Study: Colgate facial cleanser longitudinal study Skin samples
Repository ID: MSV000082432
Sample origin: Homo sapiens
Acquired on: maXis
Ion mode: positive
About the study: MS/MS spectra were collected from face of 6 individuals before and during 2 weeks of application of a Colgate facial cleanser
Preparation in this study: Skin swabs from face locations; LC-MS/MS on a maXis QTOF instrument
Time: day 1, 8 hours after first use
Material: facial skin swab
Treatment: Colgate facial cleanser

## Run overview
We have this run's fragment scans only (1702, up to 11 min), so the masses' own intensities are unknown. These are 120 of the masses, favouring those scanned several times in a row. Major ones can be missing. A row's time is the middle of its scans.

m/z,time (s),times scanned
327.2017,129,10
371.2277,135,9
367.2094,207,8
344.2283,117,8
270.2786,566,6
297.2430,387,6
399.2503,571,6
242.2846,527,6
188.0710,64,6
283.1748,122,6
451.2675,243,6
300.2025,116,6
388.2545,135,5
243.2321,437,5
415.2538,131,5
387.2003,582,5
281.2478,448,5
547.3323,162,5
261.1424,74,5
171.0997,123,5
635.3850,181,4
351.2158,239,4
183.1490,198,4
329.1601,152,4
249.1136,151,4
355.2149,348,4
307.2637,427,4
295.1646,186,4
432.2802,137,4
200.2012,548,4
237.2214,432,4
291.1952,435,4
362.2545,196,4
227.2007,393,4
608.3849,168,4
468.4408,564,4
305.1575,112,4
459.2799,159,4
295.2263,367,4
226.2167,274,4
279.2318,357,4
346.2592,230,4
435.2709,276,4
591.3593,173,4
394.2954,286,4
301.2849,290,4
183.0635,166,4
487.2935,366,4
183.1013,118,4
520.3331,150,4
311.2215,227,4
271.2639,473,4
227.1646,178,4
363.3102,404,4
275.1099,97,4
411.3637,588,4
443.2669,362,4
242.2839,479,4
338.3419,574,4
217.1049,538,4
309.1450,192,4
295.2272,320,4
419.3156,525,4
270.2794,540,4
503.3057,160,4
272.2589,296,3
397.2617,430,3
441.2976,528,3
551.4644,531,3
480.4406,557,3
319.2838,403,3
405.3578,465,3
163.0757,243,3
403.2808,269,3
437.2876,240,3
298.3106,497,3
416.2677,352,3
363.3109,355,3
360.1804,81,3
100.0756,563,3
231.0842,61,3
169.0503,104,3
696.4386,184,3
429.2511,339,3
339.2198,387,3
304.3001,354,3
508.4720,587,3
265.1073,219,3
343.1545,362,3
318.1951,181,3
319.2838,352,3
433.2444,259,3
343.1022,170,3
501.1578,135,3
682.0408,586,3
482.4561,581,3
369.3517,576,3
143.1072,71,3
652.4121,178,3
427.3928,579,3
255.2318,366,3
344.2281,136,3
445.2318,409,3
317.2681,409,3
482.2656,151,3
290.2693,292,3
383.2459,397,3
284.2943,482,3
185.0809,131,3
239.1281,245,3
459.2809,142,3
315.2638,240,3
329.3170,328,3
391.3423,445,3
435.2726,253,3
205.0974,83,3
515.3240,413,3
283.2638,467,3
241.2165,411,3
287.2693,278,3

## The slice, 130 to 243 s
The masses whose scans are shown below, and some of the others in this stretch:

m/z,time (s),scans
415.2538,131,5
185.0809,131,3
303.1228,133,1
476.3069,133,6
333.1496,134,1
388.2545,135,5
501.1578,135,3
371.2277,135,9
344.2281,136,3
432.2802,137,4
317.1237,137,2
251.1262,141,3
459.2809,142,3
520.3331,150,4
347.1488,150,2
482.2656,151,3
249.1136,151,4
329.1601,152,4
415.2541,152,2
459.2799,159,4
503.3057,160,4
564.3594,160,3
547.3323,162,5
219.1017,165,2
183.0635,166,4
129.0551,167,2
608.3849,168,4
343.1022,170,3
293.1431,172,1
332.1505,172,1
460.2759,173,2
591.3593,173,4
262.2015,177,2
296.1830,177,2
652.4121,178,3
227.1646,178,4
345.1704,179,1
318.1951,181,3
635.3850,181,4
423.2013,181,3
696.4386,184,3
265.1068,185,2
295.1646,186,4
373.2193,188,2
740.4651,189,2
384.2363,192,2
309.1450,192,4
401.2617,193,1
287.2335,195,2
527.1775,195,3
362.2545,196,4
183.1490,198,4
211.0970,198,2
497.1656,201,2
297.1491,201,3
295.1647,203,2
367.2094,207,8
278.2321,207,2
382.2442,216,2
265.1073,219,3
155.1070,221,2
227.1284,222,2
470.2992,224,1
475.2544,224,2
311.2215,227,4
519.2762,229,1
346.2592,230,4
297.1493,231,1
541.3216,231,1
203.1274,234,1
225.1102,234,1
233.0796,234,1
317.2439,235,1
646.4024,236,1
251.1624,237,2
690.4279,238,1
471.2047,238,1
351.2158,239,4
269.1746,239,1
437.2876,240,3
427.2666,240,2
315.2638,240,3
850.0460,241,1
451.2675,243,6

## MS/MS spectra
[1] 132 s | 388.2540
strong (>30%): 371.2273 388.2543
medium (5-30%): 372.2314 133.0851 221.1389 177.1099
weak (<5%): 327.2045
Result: Ion formula probably C20H35N3NaO3+. A better scan would help confirm this.

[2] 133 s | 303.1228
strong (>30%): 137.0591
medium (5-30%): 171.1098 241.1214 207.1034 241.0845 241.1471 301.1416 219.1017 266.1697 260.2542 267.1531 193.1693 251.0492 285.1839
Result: Ion formula probably C17H19O5+.
Peak assignments:
- 137.0591 = C8H9O2+ (C9H10O3 lost)
- 207.1034 = C12H15O3+ (C5H4O2 lost)
- 219.1017 = C13H15O3+ (C4H4O2 lost)
- 241.1214 = C16H17O2+ (CH2O3 lost)

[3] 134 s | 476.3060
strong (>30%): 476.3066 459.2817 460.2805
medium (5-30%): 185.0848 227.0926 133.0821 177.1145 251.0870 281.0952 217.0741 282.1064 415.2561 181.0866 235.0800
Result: Ion formula probably C20H46NO11+. A better scan would help confirm this.
Peak assignments:
- 181.0866 = C10H13O3+
- 227.0926 = C11H15O5+
- 235.0800 = C9H15O7+
- 415.2561 = C18H39O10+ (C2H7NO lost)
- 459.2817 = C20H43O11+ (NH3 lost)
- 476.3066 = precursor

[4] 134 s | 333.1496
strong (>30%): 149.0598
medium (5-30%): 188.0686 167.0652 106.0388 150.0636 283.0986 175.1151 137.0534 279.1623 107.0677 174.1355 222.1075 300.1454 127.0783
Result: Ion formula probably C18H22NO5+. What was isolated is the M+1 isotope of that ion.

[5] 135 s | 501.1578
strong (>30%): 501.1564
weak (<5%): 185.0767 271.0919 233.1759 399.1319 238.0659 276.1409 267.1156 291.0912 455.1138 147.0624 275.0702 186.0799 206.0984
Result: Ion formula probably C20H30NaO13+. A better scan would help confirm this.

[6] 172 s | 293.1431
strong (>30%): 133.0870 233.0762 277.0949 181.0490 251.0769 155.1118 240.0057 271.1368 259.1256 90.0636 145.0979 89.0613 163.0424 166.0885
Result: Mass differences fit C8H13NO5 to 90.0636. Fragments with one fitting formula: 89.0613 C4H9O2+. Often a marker: 89.0613 (polyethylene glycol unit); isomers are possible.

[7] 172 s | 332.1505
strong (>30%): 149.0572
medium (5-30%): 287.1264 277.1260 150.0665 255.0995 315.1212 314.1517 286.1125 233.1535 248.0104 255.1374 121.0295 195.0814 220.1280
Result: Ion formula probably C18H22NO5+. A better scan would help confirm this. Some main peaks are unassigned, so the spectrum may be mixed.

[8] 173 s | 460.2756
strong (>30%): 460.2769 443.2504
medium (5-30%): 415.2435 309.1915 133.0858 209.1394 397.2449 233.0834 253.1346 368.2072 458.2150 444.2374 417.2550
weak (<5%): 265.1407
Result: Candidate ion formulas, none certain: C23H39N3NaO5+ 0.12. Mass differences fit NH3 to 443.2504.

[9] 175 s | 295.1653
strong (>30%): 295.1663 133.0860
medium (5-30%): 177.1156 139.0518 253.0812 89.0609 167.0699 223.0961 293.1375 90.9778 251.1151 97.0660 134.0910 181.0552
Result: Ion formula probably C15H23N2O4+. The call may need more than this one scan.

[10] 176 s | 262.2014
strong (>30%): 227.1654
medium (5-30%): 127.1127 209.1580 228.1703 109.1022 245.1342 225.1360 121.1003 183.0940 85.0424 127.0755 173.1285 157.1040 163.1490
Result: Likely formula C13H24O4 ([M+NH4]+, ion C13H28NO4+). A better scan would help confirm this.
Peak assignments:
- 109.1022 = C8H13+
- 121.1003 = C9H13+
- 127.0755 = C7H11O2+
- 127.1127 = C8H15O+ (C5H13NO3 lost)
- 163.1490 = C12H19+
- 227.1654 = C13H23O3+ (H2O + NH3 lost)

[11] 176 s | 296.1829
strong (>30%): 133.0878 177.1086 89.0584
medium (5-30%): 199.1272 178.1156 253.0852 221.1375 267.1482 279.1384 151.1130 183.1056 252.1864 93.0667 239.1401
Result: Ion formula probably C16H26NO4+. A better scan would help confirm this. Some main peaks are unassigned, so the spectrum may be mixed.

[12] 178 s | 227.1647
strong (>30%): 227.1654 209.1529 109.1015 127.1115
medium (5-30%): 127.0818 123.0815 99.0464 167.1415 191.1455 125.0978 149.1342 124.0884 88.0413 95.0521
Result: Appears at about the same time as scan 10, and the two masses fit one molecule, C13H24O4, as [M+NH4]+ there and [M+H-H2O]+ here. The ion is then C13H23O3+.
Peak assignments:
- 109.1015 = C8H13+ (C5H10O3 lost)
- 123.0815 = C8H11O+ (C5H12O2 lost)
- 125.0978 = C8H13O+ (C5H10O2 lost)
- 127.1115 = C8H15O+ (C5H8O2 lost)
- 149.1342 = C11H17+ (C2H6O3 lost)
- 209.1529 = C13H21O2+ (H2O lost)
- 227.1654 = precursor

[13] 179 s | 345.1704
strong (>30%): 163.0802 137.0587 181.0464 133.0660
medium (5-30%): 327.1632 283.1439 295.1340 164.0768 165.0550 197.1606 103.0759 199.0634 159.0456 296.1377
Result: Likely formula C20H24O5 ([M+H]+, ion C20H25O5+). Some main peaks are unassigned, so the spectrum may be mixed.

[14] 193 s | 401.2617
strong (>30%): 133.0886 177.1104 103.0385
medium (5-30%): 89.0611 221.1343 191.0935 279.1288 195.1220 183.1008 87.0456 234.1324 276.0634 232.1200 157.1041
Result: Fragments with one fitting formula: 103.0385 C4H7O3+, 89.0611 C4H9O2+, 87.0456 C4H7O2+. Often a marker: 89.0611 (polyethylene glycol unit); isomers are possible.

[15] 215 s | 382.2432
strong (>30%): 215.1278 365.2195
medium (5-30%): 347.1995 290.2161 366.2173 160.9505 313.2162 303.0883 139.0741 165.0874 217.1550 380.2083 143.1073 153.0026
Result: Mass differences fit NH3 to 365.2195.

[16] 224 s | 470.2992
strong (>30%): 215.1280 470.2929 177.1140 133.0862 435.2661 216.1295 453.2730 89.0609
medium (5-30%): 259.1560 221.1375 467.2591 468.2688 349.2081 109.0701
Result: Mass differences fit NH3 to 453.2730, H2O + NH3 to 435.2661. Fragments with one fitting formula: 89.0609 C4H9O2+. Often a marker: 89.0609 (polyethylene glycol unit); isomers are possible.

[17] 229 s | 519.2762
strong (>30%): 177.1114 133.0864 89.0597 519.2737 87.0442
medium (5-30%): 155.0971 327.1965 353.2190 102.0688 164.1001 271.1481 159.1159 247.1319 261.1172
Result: Ion formula probably C25H43O11+.
Peak assignments:
- 87.0442 = C4H7O2+
- 89.0597 = C4H9O2+
- 133.0864 = C6H13O3+
- 177.1114 = C8H17O4+
- 247.1319 = C15H19O3+
- 271.1481 = C21H19+
- 353.2190 = C16H33O8+ (C9H10O3 lost)

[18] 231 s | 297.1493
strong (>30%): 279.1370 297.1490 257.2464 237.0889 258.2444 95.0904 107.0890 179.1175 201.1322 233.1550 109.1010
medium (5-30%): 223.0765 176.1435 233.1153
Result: Composition C19H21O3+; not identified further. A better scan would help confirm this. Some main peaks are unassigned, so the spectrum may be mixed.

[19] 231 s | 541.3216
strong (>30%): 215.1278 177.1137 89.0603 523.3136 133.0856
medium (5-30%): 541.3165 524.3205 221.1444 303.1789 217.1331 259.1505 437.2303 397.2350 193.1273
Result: Ion formula probably C25H49O12+. A better scan would help confirm this.
Peak assignments:
- 89.0603 = C4H9O2+
- 133.0856 = C6H13O3+
- 177.1137 = C8H17O4+
- 215.1278 = C11H19O4+
- 259.1505 = C20H19+
- 303.1789 = C15H27O6+
- 523.3136 = C25H47O11+ (H2O lost)
Candidates for C25H48O12 [M+H]+, with the chance of each:
- 0.14 C#CCOCCOCCOCCOCCOCCOCCOCCOCCOCCOCCOCCO
- 0.86 none of these

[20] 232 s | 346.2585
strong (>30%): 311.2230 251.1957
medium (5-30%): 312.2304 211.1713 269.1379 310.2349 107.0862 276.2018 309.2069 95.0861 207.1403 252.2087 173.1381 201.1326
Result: Ion formula probably C18H36NO5+.

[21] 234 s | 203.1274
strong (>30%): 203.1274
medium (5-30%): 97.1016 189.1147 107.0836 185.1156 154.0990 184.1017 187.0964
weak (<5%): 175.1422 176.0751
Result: Ion formula probably C10H19O4+.

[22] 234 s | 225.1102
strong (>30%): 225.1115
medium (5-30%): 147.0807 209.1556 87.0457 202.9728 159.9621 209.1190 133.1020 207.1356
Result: Ion formula probably C10H18NaO4+. A better scan would help confirm this.

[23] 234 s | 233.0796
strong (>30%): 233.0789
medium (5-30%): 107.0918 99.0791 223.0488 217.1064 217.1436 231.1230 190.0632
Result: Composition C11H14NaO4+; not identified further. A better scan would help confirm this.

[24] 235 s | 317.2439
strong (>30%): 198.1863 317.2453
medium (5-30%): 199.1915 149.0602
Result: Likely 2-[2-(decanoylamino)ethyl-(2-hydroxyethyl)amino]acetic acid, CCCCCCCCCC(=O)NCCN(CCO)CC(=O)O (C16H32N2O4, [M+H]+). Likely class: Carboxylic acids and derivatives.
Peak assignments:
- 149.0602 = C9H9O2+
- 198.1863 = C12H24NO+ (piece *CCNC(=O)CCCCCCCCC)
- 317.2453 = precursor
Candidates for C16H32N2O4 [M+H]+, with the chance of each:
- 0.76 2-[2-(decanoylamino)ethyl-(2-hydroxyethyl)amino]acetic acid, CCCCCCCCCC(=O)NCCN(CCO)CC(=O)O
- 0.24 none of these

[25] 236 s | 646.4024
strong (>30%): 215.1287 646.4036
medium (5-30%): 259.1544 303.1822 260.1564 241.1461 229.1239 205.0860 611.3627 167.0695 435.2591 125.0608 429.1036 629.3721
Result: Likely formula C29H56O14 ([M+NH4]+, ion C29H60NO14+). A better scan would help confirm this.
Peak assignments:
- 125.0608 = C7H9O2+
- 167.0695 = C9H11O3+
- 205.0860 = C12H13O3+
- 215.1287 = C11H19O4+
- 229.1239 = C15H17O2+
- 259.1544 = C13H23O5+
- 303.1822 = C15H27O6+
- 611.3627 = C29H55O13+ (H2O + NH3 lost)
- 629.3721 = C29H57O14+ (NH3 lost)
- 646.4036 = precursor
Candidates for C29H56O14 [M+NH4]+, with the chance of each:
- 0.14 O=C(O)CCCCCCCC(=O)OCCOCCOCCOCCOCCOCCOCCOCCOCCOCCO (in silico)
- 0.86 none of these

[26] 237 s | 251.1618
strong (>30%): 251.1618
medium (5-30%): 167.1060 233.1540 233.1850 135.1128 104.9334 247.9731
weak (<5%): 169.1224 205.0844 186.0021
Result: Ion formula probably C13H24NaO3+. A better scan would help confirm this.

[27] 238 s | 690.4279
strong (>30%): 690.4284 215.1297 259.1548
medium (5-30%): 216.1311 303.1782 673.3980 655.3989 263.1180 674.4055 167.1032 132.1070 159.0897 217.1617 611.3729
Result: Not annotated.

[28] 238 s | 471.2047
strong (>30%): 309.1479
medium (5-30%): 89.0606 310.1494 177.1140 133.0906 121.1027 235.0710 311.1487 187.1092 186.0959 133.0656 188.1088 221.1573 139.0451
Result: Ion formula probably C26H31O8+. A better scan would help confirm this.
Peak assignments:
- 89.0606 = C4H9O2+
- 121.1027 = C9H13+
- 133.0656 = C9H9O+
- 177.1140 = C8H17O4+
- 309.1479 = C20H21O3+ (C6H10O5 lost)
- 311.1487 = C16H23O6+ (C10H8O2 lost)

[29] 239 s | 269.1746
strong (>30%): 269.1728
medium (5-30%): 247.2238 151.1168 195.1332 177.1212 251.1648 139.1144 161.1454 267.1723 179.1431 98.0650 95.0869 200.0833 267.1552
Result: Mass differences fit H2O to 251.1648. Fragments with one fitting formula: 95.0869 C7H11+.

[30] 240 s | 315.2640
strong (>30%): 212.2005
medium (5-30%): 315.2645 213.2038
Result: Tentatively 2-[3-(decanoylamino)propyl-dimethylazaniumyl]acetate, CCCCCCCCCC(=O)NCCC[N+](C)(C)CC(=O)[O-] (C17H34N2O3, [M+H]+).
Peak assignments:
- 212.2005 = C13H26NO+ (C4H9NO2 lost)
- 315.2645 = precursor
Candidates for C17H34N2O3 [M+H]+, with the chance of each:
- 0.54 2-[3-(decanoylamino)propyl-dimethylazaniumyl]acetate, CCCCCCCCCC(=O)NCCC[N+](C)(C)CC(=O)[O-]
- 0.46 none of these

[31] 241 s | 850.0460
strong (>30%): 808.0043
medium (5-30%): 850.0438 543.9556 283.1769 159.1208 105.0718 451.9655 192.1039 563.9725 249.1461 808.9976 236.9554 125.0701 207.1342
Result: Mass differences fit C3H6 to 808.0043.

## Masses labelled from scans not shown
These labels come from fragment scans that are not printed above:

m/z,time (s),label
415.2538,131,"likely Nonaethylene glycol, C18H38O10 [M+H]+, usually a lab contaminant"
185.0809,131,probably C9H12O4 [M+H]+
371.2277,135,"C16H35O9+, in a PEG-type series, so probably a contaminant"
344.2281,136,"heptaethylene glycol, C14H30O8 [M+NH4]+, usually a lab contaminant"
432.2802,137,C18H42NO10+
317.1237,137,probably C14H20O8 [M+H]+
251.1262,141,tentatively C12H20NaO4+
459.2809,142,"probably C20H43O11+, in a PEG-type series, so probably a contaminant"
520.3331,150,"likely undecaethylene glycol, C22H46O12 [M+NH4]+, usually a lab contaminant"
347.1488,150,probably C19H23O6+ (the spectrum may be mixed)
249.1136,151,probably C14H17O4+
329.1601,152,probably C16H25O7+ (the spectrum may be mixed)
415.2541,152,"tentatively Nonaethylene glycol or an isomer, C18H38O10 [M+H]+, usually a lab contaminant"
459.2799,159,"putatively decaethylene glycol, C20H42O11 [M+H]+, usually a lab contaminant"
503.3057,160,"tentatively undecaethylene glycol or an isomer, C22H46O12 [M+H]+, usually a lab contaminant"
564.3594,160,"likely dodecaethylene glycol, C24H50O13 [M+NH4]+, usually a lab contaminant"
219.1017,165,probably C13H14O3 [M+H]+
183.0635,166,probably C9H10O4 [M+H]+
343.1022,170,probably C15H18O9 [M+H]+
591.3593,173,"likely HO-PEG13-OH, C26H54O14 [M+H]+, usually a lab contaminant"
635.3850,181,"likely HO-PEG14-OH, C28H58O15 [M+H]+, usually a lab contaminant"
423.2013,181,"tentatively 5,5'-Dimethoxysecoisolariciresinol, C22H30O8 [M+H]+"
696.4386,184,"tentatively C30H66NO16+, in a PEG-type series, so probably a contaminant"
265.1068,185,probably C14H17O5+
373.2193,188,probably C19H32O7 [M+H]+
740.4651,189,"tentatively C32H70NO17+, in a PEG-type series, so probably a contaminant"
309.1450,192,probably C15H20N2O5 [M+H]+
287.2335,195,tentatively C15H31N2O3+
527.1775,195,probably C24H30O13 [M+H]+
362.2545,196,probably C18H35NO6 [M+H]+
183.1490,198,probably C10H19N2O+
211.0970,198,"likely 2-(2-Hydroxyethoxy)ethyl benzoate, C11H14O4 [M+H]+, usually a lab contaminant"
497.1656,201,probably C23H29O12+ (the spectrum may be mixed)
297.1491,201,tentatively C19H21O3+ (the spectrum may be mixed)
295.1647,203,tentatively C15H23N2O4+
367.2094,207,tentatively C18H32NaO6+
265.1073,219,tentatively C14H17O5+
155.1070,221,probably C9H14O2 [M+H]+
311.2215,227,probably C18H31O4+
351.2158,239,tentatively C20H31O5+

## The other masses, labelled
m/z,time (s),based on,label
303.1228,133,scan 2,tentatively C17H19O5+
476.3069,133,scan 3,tentatively C20H46NO11+
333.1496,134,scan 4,perhaps an isotope peak of C18H22NO5+
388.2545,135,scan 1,tentatively C20H35N3NaO3+
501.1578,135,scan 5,tentatively C20H30NaO13+
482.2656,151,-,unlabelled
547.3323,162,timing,"probably [M+H]+ of the molecule that gives 564.3594 (likely dodecaethylene glycol), usually a lab contaminant"
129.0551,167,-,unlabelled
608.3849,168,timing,"probably [M+NH4]+ of the molecule that gives 591.3593 (likely HO-PEG13-OH), usually a lab contaminant"
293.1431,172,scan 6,unlabelled
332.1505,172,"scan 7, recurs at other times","tentatively C18H22NO5+ (the spectrum may be mixed) (perhaps background, or a peak's tail)"
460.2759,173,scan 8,unlabelled
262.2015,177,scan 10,probably C13H24O4 [M+NH4]+
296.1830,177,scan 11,"tentatively C16H26NO4+ (the spectrum may be mixed), in a PEG-type series, so probably a contaminant"
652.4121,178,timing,"probably [M+NH4]+ of the molecule that gives 635.3850 (likely HO-PEG14-OH), usually a lab contaminant"
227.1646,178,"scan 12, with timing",probably [M+H-H2O]+ of the molecule that gives 262.2015 (C13H24O4)
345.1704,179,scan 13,probably C20H24O5 [M+H]+ (the spectrum may be mixed)
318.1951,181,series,"probably an ethoxylated polymer, in a series 44.026 Da apart in neutral mass"
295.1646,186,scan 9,tentatively C15H23N2O4+
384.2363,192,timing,probably [M+Na]+ of the molecule that gives 362.2545 (C18H35NO6)
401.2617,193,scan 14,unlabelled
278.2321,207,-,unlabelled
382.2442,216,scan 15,unlabelled
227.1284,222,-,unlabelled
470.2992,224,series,"probably an ethoxylated polymer, in a series 44.026 Da apart in neutral mass"
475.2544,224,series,"probably an ethoxylated polymer, in a series 44.026 Da apart in neutral mass"
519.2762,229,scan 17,tentatively C25H43O11+
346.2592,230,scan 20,tentatively C18H36NO5+
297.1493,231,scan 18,probably C19H21O3+ (the spectrum may be mixed)
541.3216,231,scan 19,tentatively C25H49O12+
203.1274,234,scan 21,tentatively C10H19O4+
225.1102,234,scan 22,tentatively C10H18NaO4+
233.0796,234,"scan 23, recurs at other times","probably C11H14NaO4+ (perhaps background, or a peak's tail)"
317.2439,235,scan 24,"likely 2-[2-(decanoylamino)ethyl-(2-hydroxyethyl)amino]acetic acid, C16H32N2O4 [M+H]+, usually a lab contaminant"
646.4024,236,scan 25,"probably C29H56O14 [M+NH4]+, in a PEG-type series, so probably a contaminant"
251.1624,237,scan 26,tentatively C13H24NaO3+
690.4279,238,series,"probably an ethoxylated polymer, in a series 44.026 Da apart in neutral mass"
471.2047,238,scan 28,tentatively C26H31O8+
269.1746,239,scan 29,unlabelled
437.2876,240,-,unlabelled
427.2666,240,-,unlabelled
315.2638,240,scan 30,"tentatively 2-[3-(decanoylamino)propyl-dimethylazaniumyl]acetate, C17H34N2O3 [M+H]+, usually a lab contaminant"
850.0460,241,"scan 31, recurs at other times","unlabelled (perhaps background, or a peak's tail)"
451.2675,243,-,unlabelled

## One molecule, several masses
- At 160 s, 2 masses probably come from one molecule, likely dodecaethylene glycol (C24H50O13), usually a lab contaminant: 564.3594 [M+NH4]+ and 547.3323 [M+H]+.
- At 173 s, 2 masses probably come from one molecule, likely HO-PEG13-OH (C26H54O14), usually a lab contaminant: 591.3593 [M+H]+ and 608.3849 [M+NH4]+.
- At 177 s, 2 masses probably come from one molecule, C13H24O4: 262.2015 [M+NH4]+ and 227.1646 [M+H-H2O]+.
- At 181 s, 2 masses probably come from one molecule, likely HO-PEG14-OH (C28H58O15), usually a lab contaminant: 635.3850 [M+H]+ and 652.4121 [M+NH4]+.
- At 196 s, 2 masses probably come from one molecule, C18H35NO6: 362.2545 [M+H]+ and 384.2363 [M+Na]+.